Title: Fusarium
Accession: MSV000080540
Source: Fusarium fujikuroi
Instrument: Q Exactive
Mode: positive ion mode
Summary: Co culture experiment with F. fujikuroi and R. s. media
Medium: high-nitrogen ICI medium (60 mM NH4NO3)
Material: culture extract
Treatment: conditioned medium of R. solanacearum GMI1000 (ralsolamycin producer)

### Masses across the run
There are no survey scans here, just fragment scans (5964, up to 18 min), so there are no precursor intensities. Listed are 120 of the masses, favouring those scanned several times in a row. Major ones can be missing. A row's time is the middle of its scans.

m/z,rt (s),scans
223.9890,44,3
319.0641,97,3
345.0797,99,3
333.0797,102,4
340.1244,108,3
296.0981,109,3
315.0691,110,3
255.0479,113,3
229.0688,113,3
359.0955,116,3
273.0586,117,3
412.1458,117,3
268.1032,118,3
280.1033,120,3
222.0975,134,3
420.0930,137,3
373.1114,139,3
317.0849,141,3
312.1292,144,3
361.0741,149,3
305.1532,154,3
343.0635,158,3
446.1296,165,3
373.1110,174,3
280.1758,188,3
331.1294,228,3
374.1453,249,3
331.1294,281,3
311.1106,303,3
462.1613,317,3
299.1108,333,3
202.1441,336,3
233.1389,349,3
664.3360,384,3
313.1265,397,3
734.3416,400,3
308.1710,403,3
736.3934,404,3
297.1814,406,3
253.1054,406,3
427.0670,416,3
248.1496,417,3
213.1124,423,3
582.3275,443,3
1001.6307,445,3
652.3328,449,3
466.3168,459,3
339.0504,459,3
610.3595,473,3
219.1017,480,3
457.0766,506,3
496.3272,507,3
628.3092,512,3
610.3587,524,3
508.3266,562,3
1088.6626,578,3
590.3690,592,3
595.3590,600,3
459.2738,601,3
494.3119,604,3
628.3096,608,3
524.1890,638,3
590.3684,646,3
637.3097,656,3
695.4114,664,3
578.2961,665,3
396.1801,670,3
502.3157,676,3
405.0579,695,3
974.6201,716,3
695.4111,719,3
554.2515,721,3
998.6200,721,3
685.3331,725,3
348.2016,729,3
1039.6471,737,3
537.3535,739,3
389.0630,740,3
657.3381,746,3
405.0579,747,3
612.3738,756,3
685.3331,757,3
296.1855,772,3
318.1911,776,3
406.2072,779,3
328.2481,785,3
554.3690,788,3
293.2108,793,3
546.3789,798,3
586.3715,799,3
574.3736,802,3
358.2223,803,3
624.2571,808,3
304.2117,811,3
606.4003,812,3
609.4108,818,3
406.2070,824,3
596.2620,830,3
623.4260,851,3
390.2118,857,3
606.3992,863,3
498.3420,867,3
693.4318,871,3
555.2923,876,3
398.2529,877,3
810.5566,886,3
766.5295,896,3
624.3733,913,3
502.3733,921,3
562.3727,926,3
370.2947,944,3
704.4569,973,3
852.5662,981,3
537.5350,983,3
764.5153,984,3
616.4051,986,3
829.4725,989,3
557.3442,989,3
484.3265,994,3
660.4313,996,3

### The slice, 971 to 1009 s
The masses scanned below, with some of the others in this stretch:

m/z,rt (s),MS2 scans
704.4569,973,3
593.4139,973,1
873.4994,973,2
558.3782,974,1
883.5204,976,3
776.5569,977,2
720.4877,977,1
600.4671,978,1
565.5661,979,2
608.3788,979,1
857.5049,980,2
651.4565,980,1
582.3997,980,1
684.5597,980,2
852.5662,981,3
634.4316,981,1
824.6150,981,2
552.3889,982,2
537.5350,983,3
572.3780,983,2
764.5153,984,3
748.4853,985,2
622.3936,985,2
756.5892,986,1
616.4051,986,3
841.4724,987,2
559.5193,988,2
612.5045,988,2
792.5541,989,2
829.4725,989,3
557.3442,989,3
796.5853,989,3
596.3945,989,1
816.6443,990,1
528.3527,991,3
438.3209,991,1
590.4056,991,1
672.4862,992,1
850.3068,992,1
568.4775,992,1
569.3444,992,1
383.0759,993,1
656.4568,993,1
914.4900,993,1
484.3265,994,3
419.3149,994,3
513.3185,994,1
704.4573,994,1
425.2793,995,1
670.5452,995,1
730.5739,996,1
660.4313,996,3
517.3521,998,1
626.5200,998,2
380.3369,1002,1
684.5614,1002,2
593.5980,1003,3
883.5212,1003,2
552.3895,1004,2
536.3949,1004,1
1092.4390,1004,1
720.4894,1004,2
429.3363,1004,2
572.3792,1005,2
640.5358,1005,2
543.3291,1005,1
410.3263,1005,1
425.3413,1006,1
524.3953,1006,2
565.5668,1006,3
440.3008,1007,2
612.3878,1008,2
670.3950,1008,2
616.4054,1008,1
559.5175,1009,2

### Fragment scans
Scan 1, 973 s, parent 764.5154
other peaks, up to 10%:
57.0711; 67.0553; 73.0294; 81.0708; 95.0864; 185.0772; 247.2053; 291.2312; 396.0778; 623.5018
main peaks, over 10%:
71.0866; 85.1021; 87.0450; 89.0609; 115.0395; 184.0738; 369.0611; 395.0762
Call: Small ions: 115.0395 C5H7O3+, 95.0864 C7H11+, 87.0450 C4H7O2+, 85.1021 C6H13+, 81.0708 C6H9+, 73.0294 C3H5O2+. No confident formula. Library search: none.

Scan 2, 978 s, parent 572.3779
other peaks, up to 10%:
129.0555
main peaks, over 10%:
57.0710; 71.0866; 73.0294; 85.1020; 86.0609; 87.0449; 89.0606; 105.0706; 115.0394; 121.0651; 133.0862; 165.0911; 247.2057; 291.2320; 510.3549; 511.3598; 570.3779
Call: Likely formula C30H50O9 ([M+NH4]+, ion C30H54NO9+). Confidence 0.88.
Fragment ions:
  m/z 57.0710 C4H9+
  m/z 71.0866 C5H11+
  m/z 73.0294 C3H5O2+
  m/z 85.1020 C6H13+
  m/z 87.0449 C4H7O2+
  m/z 89.0606 C4H9O2+
  m/z 105.0706 C8H9+
  m/z 115.0394 C5H7O3+
  m/z 121.0651 C8H9O+
  m/z 129.0555 C6H9O3+
  m/z 133.0862 C6H13O3+
  m/z 165.0911 C10H13O2+
  m/z 247.2057 C17H27O+
  m/z 291.2320 C19H31O2+
  m/z 510.3549 C29H50O7+•

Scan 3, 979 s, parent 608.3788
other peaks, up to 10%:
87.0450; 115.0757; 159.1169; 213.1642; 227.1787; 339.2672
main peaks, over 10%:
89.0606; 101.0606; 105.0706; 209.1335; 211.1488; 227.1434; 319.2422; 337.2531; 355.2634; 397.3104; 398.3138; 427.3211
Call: Small ions: 159.1169 C12H15+, 115.0757 C6H11O2+, 105.0706 C8H9+, 101.0606 C5H9O2+, 89.0606 C4H9O2+, 87.0450 C4H7O2+. Commonly read as 89.0606 (polyethylene glycol unit), though other structures fit. No confident formula. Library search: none.

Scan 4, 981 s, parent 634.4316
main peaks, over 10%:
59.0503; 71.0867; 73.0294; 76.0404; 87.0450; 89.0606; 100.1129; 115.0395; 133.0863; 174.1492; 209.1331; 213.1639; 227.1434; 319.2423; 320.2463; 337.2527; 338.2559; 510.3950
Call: Tentative composition C36H60NO8+. Confidence 0.77.
Fragment ions:
  m/z 59.0503 C3H7O+
  m/z 71.0867 C5H11+
  m/z 73.0294 C3H5O2+
  m/z 76.0404 C2H6NO2+
  m/z 87.0450 C4H7O2+
  m/z 100.1129 C6H14N+
  m/z 115.0395 C5H7O3+
  m/z 174.1492 C9H20NO2+
  m/z 209.1331 C16H17+
  m/z 213.1639 C16H21+
  m/z 227.1434 C16H19O+
  m/z 319.2423 C24H31+
  m/z 337.2527 C24H33O+
  m/z 510.3950 C33H52NO3+

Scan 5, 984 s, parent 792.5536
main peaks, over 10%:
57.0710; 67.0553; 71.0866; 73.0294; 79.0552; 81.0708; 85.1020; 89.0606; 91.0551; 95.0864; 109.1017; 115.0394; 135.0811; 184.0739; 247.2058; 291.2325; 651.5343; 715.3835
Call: Composition C45H79NO8P+; not identified further. Confidence 0.99. Likely class: Glycerophospholipids.
Fragment ions:
  m/z 57.0710 C4H9+
  m/z 67.0553 C5H7+
  m/z 71.0866 C5H11+
  m/z 73.0294 C3H5O2+
  m/z 79.0552 C6H7+
  m/z 81.0708 C6H9+
  m/z 85.1020 C6H13+
  m/z 91.0551 C7H7+
  m/z 95.0864 C7H11+
  m/z 109.1017 C8H13+
  m/z 115.0394 C5H7O3+
  m/z 135.0811 C9H11O+
  m/z 184.0739 C5H15NO4P+
  m/z 247.2058 C17H27O+
  m/z 291.2325 C19H31O2+

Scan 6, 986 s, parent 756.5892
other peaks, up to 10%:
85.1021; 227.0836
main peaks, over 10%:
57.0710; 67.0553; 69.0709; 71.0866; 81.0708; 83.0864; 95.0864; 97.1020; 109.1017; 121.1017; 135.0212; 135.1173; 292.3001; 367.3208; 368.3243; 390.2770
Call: Likely formula C43H82NO7P ([M+H]+, ion C43H83NO7P+). Confidence 0.98. Likely class: Glycerophospholipids.
Fragment ions:
  m/z 57.0710 C4H9+
  m/z 67.0553 C5H7+
  m/z 69.0709 C5H9+
  m/z 71.0866 C5H11+
  m/z 81.0708 C6H9+
  m/z 83.0864 C6H11+
  m/z 85.1021 C6H13+
  m/z 95.0864 C7H11+
  m/z 97.1020 C7H13+
  m/z 109.1017 C8H13+
  m/z 121.1017 C9H13+
  m/z 135.0212 C4H8O3P+
  m/z 135.1173 C10H15+
  m/z 227.0836 C11H16O3P+
  m/z 292.3001 C20H38N+
  m/z 367.3208 C23H43O3+
  m/z 390.2770 C20H41NO4P+

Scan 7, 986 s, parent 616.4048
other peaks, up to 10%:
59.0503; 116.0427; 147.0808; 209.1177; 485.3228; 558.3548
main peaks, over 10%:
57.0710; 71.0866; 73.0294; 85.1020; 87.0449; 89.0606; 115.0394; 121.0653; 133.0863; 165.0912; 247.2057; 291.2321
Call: Likely formula C32H54O10 ([M+NH4]+, ion C32H58NO10+). Confidence 0.91.
Fragment ions:
  m/z 57.0710 C4H9+
  m/z 59.0503 C3H7O+
  m/z 71.0866 C5H11+
  m/z 73.0294 C3H5O2+
  m/z 85.1020 C6H13+
  m/z 87.0449 C4H7O2+
  m/z 89.0606 C4H9O2+
  m/z 115.0394 C5H7O3+
  m/z 121.0653 C8H9O+
  m/z 133.0863 C6H13O3+
  m/z 147.0808 C10H11O+
  m/z 165.0912 C10H13O2+
  m/z 209.1177 C12H17O3+
  m/z 247.2057 C17H27O+
  m/z 291.2321 C19H31O2+

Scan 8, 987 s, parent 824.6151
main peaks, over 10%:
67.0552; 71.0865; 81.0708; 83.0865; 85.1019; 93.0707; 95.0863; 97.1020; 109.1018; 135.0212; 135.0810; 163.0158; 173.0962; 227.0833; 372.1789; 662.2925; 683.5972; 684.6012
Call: Level 3: PE 42:4 | C47H86NO8P | [M+H]+.
Fragment ions:
  m/z 67.0552 C5H7+
  m/z 71.0865 C5H11+
  m/z 81.0708 C6H9+
  m/z 83.0865 C6H11+
  m/z 85.1019 C6H13+
  m/z 93.0707 C7H9+
  m/z 95.0863 C7H11+
  m/z 97.1020 C7H13+
  m/z 109.1018 C8H13+
  m/z 135.0212 C4H8O3P+
  m/z 135.0810 C9H11O+
  m/z 163.0158 C5H8O4P+
  m/z 173.0962 C12H13O+
  m/z 227.0833 C11H16O3P+
  m/z 372.1789 C14H31NO8P+
  m/z 683.5972 C45H79O4+

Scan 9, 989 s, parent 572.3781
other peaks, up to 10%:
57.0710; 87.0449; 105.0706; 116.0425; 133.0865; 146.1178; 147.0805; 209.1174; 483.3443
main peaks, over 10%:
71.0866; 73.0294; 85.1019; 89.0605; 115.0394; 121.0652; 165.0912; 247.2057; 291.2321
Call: Likely formula C30H50O9 ([M+NH4]+, ion C30H54NO9+). Confidence 0.91.
Fragment ions:
  m/z 57.0710 C4H9+
  m/z 71.0866 C5H11+
  m/z 73.0294 C3H5O2+
  m/z 85.1019 C6H13+
  m/z 87.0449 C4H7O2+
  m/z 89.0605 C4H9O2+
  m/z 105.0706 C8H9+
  m/z 115.0394 C5H7O3+
  m/z 121.0652 C8H9O+
  m/z 133.0865 C6H13O3+
  m/z 147.0805 C10H11O+
  m/z 165.0912 C10H13O2+
  m/z 209.1174 C12H17O3+
  m/z 247.2057 C17H27O+
  m/z 291.2321 C19H31O2+

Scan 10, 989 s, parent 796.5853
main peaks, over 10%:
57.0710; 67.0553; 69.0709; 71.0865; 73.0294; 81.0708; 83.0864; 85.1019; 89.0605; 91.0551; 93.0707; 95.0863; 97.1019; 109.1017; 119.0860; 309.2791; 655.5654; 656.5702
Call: phosphatidylethanolamine; PE 40:4; C45H82NO8P; [M+H]+.
Fragment ions:
  m/z 57.0710 C4H9+
  m/z 67.0553 C5H7+
  m/z 69.0709 C5H9+
  m/z 71.0865 C5H11+
  m/z 73.0294 C3H5O2+
  m/z 81.0708 C6H9+
  m/z 83.0864 C6H11+
  m/z 85.1019 C6H13+
  m/z 91.0551 C7H7+
  m/z 93.0707 C7H9+
  m/z 95.0863 C7H11+
  m/z 97.1019 C7H13+
  m/z 109.1017 C8H13+
  m/z 119.0860 C9H11+
  m/z 309.2791 C20H37O2+
  m/z 655.5654 C43H75O4+

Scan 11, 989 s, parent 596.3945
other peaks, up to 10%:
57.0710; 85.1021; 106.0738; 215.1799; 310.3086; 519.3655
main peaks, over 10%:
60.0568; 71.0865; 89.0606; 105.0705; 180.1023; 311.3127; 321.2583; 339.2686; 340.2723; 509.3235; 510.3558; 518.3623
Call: Likely formula C36H53NO6 ([M+H]+, ion C36H54NO6+). Confidence 0.90. Likely class: Steroids and steroid derivatives.
Fragment ions:
  m/z 57.0710 C4H9+
  m/z 71.0865 C5H11+
  m/z 85.1021 C6H13+
  m/z 105.0705 C8H9+
  m/z 180.1023 C10H14NO2+
  m/z 215.1799 C16H23+
  m/z 321.2583 C24H33+
  m/z 339.2686 C24H35O+
  m/z 518.3623 C31H50O6+•

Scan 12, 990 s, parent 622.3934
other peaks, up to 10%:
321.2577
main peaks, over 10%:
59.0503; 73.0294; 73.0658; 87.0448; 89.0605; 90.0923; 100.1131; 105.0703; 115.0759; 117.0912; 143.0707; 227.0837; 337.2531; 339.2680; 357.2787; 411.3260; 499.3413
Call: Small ions: 117.0912 C6H13O2+, 115.0759 C6H11O2+, 105.0703 C8H9+, 100.1131 C6H14N+, 90.0923 C4H12NO+, 89.0605 C4H9O2+, 87.0448 C4H7O2+. No confident formula. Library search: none.

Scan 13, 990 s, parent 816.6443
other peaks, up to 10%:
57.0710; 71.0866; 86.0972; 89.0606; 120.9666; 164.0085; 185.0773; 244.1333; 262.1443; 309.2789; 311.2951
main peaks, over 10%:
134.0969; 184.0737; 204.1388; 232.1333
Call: Lipid: PC 38:1 (C46H90NO8P, [M+H]+). Sum composition; the individual chains are not resolved.
Fragment ions:
  m/z 86.0972 C5H12N+
  m/z 134.0969 C9H12N+
  m/z 184.0737 C5H15NO4P+
  m/z 204.1388 C13H18NO+
  m/z 232.1333 C14H18NO2+
  m/z 244.1333 C15H18NO2+
  m/z 262.1443 C15H20NO3+
  m/z 309.2789 C20H37O2+
  m/z 311.2951 C20H39O2+

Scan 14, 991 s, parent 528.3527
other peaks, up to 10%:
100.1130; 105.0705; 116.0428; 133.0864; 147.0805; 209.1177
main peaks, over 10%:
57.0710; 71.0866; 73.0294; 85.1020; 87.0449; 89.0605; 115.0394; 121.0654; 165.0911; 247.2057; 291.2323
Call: Likely formula C28H46O8 ([M+NH4]+, ion C28H50NO8+). Confidence 0.94.
Fragment ions:
  m/z 57.0710 C4H9+
  m/z 71.0866 C5H11+
  m/z 73.0294 C3H5O2+
  m/z 85.1020 C6H13+
  m/z 87.0449 C4H7O2+
  m/z 105.0705 C8H9+
  m/z 115.0394 C5H7O3+
  m/z 121.0654 C8H9O+
  m/z 147.0805 C10H11O+
  m/z 165.0911 C10H13O2+
  m/z 209.1177 C12H17O3+
  m/z 247.2057 C17H27O+
  m/z 291.2323 C19H31O2+

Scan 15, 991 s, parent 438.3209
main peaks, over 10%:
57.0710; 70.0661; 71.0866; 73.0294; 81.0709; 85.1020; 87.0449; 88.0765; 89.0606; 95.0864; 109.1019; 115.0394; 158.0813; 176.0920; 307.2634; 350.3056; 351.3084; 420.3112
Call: Likely formula C25H43NO5 ([M+H]+, ion C25H44NO5+). Confidence 0.84.
Fragment ions:
  m/z 57.0710 C4H9+
  m/z 70.0661 C4H8N+
  m/z 71.0866 C5H11+
  m/z 73.0294 C3H5O2+
  m/z 81.0709 C6H9+
  m/z 85.1020 C6H13+
  m/z 87.0449 C4H7O2+
  m/z 88.0765 C4H10NO+
  m/z 95.0864 C7H11+
  m/z 109.1019 C8H13+
  m/z 115.0394 C5H7O3+
  m/z 158.0813 C7H12NO3+
  m/z 176.0920 C7H14NO4+
  m/z 307.2634 C20H35O2+
  m/z 350.3056 C22H40NO2+ loss of C3H4O3
  m/z 420.3112 C25H42NO4+ loss of H2O

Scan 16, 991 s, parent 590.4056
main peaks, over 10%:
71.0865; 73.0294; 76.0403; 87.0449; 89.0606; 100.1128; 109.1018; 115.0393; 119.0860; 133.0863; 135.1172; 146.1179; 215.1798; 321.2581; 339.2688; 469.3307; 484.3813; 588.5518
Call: Likely formula C34H55NO7 ([M+H]+, ion C34H56NO7+). Confidence 0.78.
Fragment ions:
  m/z 71.0865 C5H11+
  m/z 73.0294 C3H5O2+
  m/z 76.0403 C2H6NO2+
  m/z 87.0449 C4H7O2+
  m/z 100.1128 C6H14N+
  m/z 109.1018 C8H13+
  m/z 115.0393 C5H7O3+
  m/z 119.0860 C9H11+
  m/z 135.1172 C10H15+
  m/z 146.1179 C7H16NO2+
  m/z 215.1798 C16H23+
  m/z 321.2581 C24H33+
  m/z 339.2688 C24H35O+
  m/z 484.3813 C31H50NO3+

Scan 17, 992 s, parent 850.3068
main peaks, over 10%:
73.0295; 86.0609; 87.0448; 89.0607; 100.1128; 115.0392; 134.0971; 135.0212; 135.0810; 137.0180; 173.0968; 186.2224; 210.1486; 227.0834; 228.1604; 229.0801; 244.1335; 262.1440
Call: Small ions: 135.0810 C9H11O+, 134.0971 C9H12N+, 115.0392 C5H7O3+, 100.1128 C6H14N+, 89.0607 C4H9O2+, 87.0448 C4H7O2+, 86.0609 C4H8NO+. Commonly read as 89.0607 (polyethylene glycol unit), though other structures fit. No confident formula. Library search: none.

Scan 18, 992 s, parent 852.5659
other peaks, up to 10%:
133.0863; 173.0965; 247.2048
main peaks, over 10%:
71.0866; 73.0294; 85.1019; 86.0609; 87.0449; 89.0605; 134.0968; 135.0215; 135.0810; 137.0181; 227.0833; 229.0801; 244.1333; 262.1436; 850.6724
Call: Tentative composition C43H82NO15+. Confidence 0.53.
Fragment ions:
  m/z 71.0866 C5H11+
  m/z 73.0294 C3H5O2+
  m/z 85.1019 C6H13+
  m/z 87.0449 C4H7O2+
  m/z 89.0605 C4H9O2+
  m/z 133.0863 C6H13O3+
  m/z 135.0810 C9H11O+
  m/z 173.0965 C12H13O+
  m/z 244.1333 C15H18NO2+
  m/z 262.1436 C15H20NO3+

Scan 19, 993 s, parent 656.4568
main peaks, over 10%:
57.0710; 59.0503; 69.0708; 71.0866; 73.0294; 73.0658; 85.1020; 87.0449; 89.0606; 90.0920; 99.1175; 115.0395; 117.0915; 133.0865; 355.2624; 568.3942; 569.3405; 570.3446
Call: Tentative composition C32H66NO12+. The call may need more than this one scan. Confidence 0.55.
Fragment ions:
  m/z 57.0710 C4H9+
  m/z 59.0503 C3H7O+
  m/z 69.0708 C5H9+
  m/z 71.0866 C5H11+
  m/z 73.0294 C3H5O2+
  m/z 73.0658 C4H9O+
  m/z 85.1020 C6H13+
  m/z 87.0449 C4H7O2+
  m/z 89.0606 C4H9O2+
  m/z 99.1175 C7H15+
  m/z 115.0395 C5H7O3+
  m/z 117.0915 C6H13O2+
  m/z 133.0865 C6H13O3+

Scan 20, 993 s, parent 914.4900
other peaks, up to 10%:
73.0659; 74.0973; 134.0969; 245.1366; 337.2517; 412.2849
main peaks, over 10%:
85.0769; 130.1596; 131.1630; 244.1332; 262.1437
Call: Small ions: 134.0969 C9H12N+, 130.1596 C8H20N+, 85.0769 C4H9N2+. No confident formula. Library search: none.

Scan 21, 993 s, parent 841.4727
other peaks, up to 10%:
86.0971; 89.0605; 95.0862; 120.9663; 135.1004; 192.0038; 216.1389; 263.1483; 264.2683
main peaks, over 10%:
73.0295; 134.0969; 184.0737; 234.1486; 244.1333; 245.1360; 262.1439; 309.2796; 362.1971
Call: Small ions: 134.0969 C9H12N+, 95.0862 C7H11+, 89.0605 C4H9O2+, 86.0971 C5H12N+. No confident formula. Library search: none.

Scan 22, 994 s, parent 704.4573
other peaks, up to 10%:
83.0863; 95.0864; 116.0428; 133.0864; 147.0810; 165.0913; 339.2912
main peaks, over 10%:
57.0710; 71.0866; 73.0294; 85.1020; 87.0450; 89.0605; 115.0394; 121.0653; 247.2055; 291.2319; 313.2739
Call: Likely formula C36H62O12 ([M+NH4]+, ion C36H66NO12+). Confidence 0.90.
Fragment ions:
  m/z 57.0710 C4H9+
  m/z 71.0866 C5H11+
  m/z 73.0294 C3H5O2+
  m/z 83.0863 C6H11+
  m/z 85.1020 C6H13+
  m/z 87.0450 C4H7O2+
  m/z 89.0605 C4H9O2+
  m/z 95.0864 C7H11+
  m/z 115.0394 C5H7O3+
  m/z 121.0653 C8H9O+
  m/z 133.0864 C6H13O3+
  m/z 147.0810 C10H11O+
  m/z 165.0913 C10H13O2+
  m/z 247.2055 C17H27O+
  m/z 291.2319 C19H31O2+
  m/z 313.2739 C19H37O3+
  m/z 339.2912 C21H39O3+

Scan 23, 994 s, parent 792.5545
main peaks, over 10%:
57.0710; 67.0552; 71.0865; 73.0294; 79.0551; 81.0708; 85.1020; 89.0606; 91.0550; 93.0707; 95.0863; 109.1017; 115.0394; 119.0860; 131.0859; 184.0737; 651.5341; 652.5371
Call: Composition C45H79NO8P+; not identified further. Confidence 0.99. Likely class: Glycerophospholipids.
Fragment ions:
  m/z 57.0710 C4H9+
  m/z 67.0552 C5H7+
  m/z 71.0865 C5H11+
  m/z 73.0294 C3H5O2+
  m/z 79.0551 C6H7+
  m/z 81.0708 C6H9+
  m/z 85.1020 C6H13+
  m/z 91.0550 C7H7+
  m/z 93.0707 C7H9+
  m/z 95.0863 C7H11+
  m/z 109.1017 C8H13+
  m/z 115.0394 C5H7O3+
  m/z 119.0860 C9H11+
  m/z 131.0859 C10H11+
  m/z 184.0737 C5H15NO4P+

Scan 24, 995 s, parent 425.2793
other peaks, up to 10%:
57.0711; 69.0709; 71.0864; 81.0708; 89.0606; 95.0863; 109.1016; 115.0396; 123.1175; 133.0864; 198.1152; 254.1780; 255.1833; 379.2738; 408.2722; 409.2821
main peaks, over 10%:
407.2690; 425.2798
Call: Formula C26H36N2O3 ([M+H]+), rings plus double bonds: 10. No structure assigned.
Fragment ions:
  m/z 69.0709 C5H9+
  m/z 71.0864 C5H11+
  m/z 81.0708 C6H9+
  m/z 95.0863 C7H11+
  m/z 109.1016 C8H13+
  m/z 115.0396 C5H7O3+
  m/z 123.1175 C9H15+
  m/z 254.1780 C17H22N2+•
  m/z 407.2690 C26H35N2O2+ loss of H2O
  m/z 425.2798 C26H37N2O3+ (precursor)

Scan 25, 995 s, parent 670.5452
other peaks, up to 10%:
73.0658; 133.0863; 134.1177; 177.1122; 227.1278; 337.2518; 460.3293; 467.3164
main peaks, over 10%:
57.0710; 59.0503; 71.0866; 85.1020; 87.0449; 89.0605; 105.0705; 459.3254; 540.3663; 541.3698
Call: Composition C35H76NO10+; not identified further. Confidence 0.92.
Fragment ions:
  m/z 57.0710 C4H9+
  m/z 59.0503 C3H7O+
  m/z 71.0866 C5H11+
  m/z 73.0658 C4H9O+
  m/z 85.1020 C6H13+
  m/z 87.0449 C4H7O2+
  m/z 105.0705 C8H9+
  m/z 227.1278 C12H19O4+

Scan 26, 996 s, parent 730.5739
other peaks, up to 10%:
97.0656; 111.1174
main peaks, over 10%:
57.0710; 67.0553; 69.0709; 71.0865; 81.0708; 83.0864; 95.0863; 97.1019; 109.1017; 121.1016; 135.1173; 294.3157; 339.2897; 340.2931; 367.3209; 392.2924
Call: Composition C41H81NO7P+; not identified further. Confidence 1.00. Likely class: Glycerophospholipids.
Fragment ions:
  m/z 57.0710 C4H9+
  m/z 67.0553 C5H7+
  m/z 69.0709 C5H9+
  m/z 71.0865 C5H11+
  m/z 81.0708 C6H9+
  m/z 83.0864 C6H11+
  m/z 95.0863 C7H11+
  m/z 97.0656 C6H9O+
  m/z 97.1019 C7H13+
  m/z 109.1017 C8H13+
  m/z 111.1174 C8H15+
  m/z 121.1016 C9H13+
  m/z 135.1173 C10H15+
  m/z 294.3157 C20H40N+
  m/z 339.2897 C21H39O3+
  m/z 367.3209 C23H43O3+
  m/z 392.2924 C20H43NO4P+

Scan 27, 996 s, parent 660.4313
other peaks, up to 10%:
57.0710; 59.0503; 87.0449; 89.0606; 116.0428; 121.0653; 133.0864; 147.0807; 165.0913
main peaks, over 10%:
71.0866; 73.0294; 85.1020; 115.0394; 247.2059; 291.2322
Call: Likely formula C34H58O11 ([M+NH4]+, ion C34H62NO11+). Confidence 0.91.
Fragment ions:
  m/z 57.0710 C4H9+
  m/z 71.0866 C5H11+
  m/z 73.0294 C3H5O2+
  m/z 85.1020 C6H13+
  m/z 87.0449 C4H7O2+
  m/z 89.0606 C4H9O2+
  m/z 115.0394 C5H7O3+
  m/z 121.0653 C8H9O+
  m/z 133.0864 C6H13O3+
  m/z 147.0807 C10H11O+
  m/z 165.0913 C10H13O2+
  m/z 247.2059 C17H27O+
  m/z 291.2322 C19H31O2+

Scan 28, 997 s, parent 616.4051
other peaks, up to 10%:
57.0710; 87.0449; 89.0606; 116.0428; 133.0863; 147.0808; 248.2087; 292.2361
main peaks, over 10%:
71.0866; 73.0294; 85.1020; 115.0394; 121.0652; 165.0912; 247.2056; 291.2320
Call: Likely formula C32H54O10 ([M+NH4]+, ion C32H58NO10+). Confidence 0.91.
Fragment ions:
  m/z 57.0710 C4H9+
  m/z 71.0866 C5H11+
  m/z 73.0294 C3H5O2+
  m/z 85.1020 C6H13+
  m/z 87.0449 C4H7O2+
  m/z 89.0606 C4H9O2+
  m/z 115.0394 C5H7O3+
  m/z 121.0652 C8H9O+
  m/z 133.0863 C6H13O3+
  m/z 147.0808 C10H11O+
  m/z 165.0912 C10H13O2+
  m/z 247.2056 C17H27O+
  m/z 291.2320 C19H31O2+

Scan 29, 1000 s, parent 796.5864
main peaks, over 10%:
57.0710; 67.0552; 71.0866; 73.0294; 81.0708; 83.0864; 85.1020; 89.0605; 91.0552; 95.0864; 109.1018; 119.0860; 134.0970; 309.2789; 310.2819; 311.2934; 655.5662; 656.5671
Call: PE 40:4, C45H82NO8P, [M+H]+; phosphatidylethanolamine by its class-specific fragments.
Fragment ions:
  m/z 57.0710 C4H9+
  m/z 67.0552 C5H7+
  m/z 71.0866 C5H11+
  m/z 73.0294 C3H5O2+
  m/z 81.0708 C6H9+
  m/z 83.0864 C6H11+
  m/z 85.1020 C6H13+
  m/z 91.0552 C7H7+
  m/z 95.0864 C7H11+
  m/z 109.1018 C8H13+
  m/z 119.0860 C9H11+
  m/z 134.0970 C9H12N+
  m/z 309.2789 C20H37O2+
  m/z 655.5662 C43H75O4+

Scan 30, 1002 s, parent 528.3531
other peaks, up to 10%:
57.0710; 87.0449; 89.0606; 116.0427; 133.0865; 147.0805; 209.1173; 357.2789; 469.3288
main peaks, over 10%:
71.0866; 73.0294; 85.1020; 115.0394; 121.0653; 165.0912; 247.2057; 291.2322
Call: Likely formula C28H46O8 ([M+NH4]+, ion C28H50NO8+). Confidence 0.94.
Fragment ions:
  m/z 57.0710 C4H9+
  m/z 71.0866 C5H11+
  m/z 73.0294 C3H5O2+
  m/z 85.1020 C6H13+
  m/z 87.0449 C4H7O2+
  m/z 115.0394 C5H7O3+
  m/z 121.0653 C8H9O+
  m/z 147.0805 C10H11O+
  m/z 165.0912 C10H13O2+
  m/z 209.1173 C12H17O3+
  m/z 247.2057 C17H27O+
  m/z 291.2322 C19H31O2+

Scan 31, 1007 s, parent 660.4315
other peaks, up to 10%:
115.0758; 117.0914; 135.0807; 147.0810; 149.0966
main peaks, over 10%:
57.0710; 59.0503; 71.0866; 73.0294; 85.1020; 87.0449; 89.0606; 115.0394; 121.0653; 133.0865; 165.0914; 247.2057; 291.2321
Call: Likely formula C34H58O11 ([M+NH4]+, ion C34H62NO11+). Confidence 0.91.
Fragment ions:
  m/z 57.0710 C4H9+
  m/z 59.0503 C3H7O+
  m/z 71.0866 C5H11+
  m/z 73.0294 C3H5O2+
  m/z 85.1020 C6H13+
  m/z 87.0449 C4H7O2+
  m/z 89.0606 C4H9O2+
  m/z 115.0394 C5H7O3+
  m/z 115.0758 C6H11O2+
  m/z 117.0914 C6H13O2+
  m/z 121.0653 C8H9O+
  m/z 133.0865 C6H13O3+
  m/z 135.0807 C9H11O+
  m/z 147.0810 C10H11O+
  m/z 149.0966 C10H13O+
  m/z 165.0914 C10H13O2+
  m/z 247.2057 C17H27O+
  m/z 291.2321 C19H31O2+

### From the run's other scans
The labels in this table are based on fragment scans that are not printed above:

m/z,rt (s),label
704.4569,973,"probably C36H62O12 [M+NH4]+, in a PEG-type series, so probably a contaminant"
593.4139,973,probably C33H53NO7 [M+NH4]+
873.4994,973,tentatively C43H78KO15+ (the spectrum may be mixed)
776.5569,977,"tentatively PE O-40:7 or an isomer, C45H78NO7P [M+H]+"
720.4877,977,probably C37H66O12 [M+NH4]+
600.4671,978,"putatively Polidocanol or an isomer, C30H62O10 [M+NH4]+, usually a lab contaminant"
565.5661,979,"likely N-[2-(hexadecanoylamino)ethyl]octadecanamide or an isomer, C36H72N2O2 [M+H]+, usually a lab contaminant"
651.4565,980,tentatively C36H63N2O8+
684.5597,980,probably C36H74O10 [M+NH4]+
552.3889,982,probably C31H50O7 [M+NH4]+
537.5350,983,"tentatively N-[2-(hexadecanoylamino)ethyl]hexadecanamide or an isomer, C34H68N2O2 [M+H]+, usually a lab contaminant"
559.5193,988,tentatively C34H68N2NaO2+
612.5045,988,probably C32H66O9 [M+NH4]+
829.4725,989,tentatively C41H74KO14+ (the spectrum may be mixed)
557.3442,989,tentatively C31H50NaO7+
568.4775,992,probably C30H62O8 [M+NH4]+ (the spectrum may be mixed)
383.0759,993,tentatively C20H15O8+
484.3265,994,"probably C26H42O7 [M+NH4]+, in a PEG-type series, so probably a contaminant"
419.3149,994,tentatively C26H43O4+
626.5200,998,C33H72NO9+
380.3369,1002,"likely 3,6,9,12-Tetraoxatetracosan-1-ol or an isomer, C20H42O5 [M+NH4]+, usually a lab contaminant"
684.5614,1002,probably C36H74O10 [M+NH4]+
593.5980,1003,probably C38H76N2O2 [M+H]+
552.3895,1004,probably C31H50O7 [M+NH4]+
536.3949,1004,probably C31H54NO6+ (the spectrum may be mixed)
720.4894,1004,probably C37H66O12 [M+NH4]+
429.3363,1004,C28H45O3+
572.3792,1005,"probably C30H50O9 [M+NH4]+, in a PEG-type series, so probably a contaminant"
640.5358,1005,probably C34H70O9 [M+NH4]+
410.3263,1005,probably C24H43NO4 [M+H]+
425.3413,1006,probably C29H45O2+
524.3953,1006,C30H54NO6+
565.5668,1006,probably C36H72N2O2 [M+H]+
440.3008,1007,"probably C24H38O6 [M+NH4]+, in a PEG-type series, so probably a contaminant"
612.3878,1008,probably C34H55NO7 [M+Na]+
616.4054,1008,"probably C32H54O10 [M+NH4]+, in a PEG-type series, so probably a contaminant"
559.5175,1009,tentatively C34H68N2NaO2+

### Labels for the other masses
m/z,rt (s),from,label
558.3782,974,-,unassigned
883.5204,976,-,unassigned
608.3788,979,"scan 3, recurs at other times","unassigned (perhaps background, or a peak's tail)"
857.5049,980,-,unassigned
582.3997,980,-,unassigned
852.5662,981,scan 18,tentatively C43H82NO15+
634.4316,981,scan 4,tentatively C36H60NO8+
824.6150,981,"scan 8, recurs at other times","PE 42:4, C47H86NO8P [M+H]+ (perhaps background, or a peak's tail)"
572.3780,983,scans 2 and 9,"probably C30H50O9 [M+NH4]+, in a PEG-type series, so probably a contaminant"
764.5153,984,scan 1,unassigned
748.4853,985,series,"probably an ethoxylated polymer, in a series with steps of C2H4O"
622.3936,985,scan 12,unassigned
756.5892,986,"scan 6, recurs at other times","probably C43H82NO7P [M+H]+ (perhaps background, or a peak's tail)"
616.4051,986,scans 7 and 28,"probably C32H54O10 [M+NH4]+, in a PEG-type series, so probably a contaminant"
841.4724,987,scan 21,unassigned
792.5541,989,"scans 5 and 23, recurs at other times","C45H79NO8P+ (perhaps background, or a peak's tail)"
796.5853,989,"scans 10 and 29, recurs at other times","PE 40:4, C45H82NO8P [M+H]+ (perhaps background, or a peak's tail)"
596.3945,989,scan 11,probably C36H53NO6 [M+H]+
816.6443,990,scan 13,"PC 38:1, C46H90NO8P [M+H]+"
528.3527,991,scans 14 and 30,"probably C28H46O8 [M+NH4]+, in a PEG-type series, so probably a contaminant"
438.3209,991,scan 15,probably C25H43NO5 [M+H]+
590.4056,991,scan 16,probably C34H55NO7 [M+H]+
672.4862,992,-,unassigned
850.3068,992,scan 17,unassigned
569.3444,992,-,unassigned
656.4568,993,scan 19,tentatively C32H66NO12+
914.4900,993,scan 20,unassigned
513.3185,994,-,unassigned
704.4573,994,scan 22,"probably C36H62O12 [M+NH4]+, in a PEG-type series, so probably a contaminant"
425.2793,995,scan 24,probably C26H36N2O3 [M+H]+
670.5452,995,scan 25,C35H76NO10+
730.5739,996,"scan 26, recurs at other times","C41H81NO7P+ (perhaps background, or a peak's tail)"
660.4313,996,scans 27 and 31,"probably C34H58O11 [M+NH4]+, in a PEG-type series, so probably a contaminant"
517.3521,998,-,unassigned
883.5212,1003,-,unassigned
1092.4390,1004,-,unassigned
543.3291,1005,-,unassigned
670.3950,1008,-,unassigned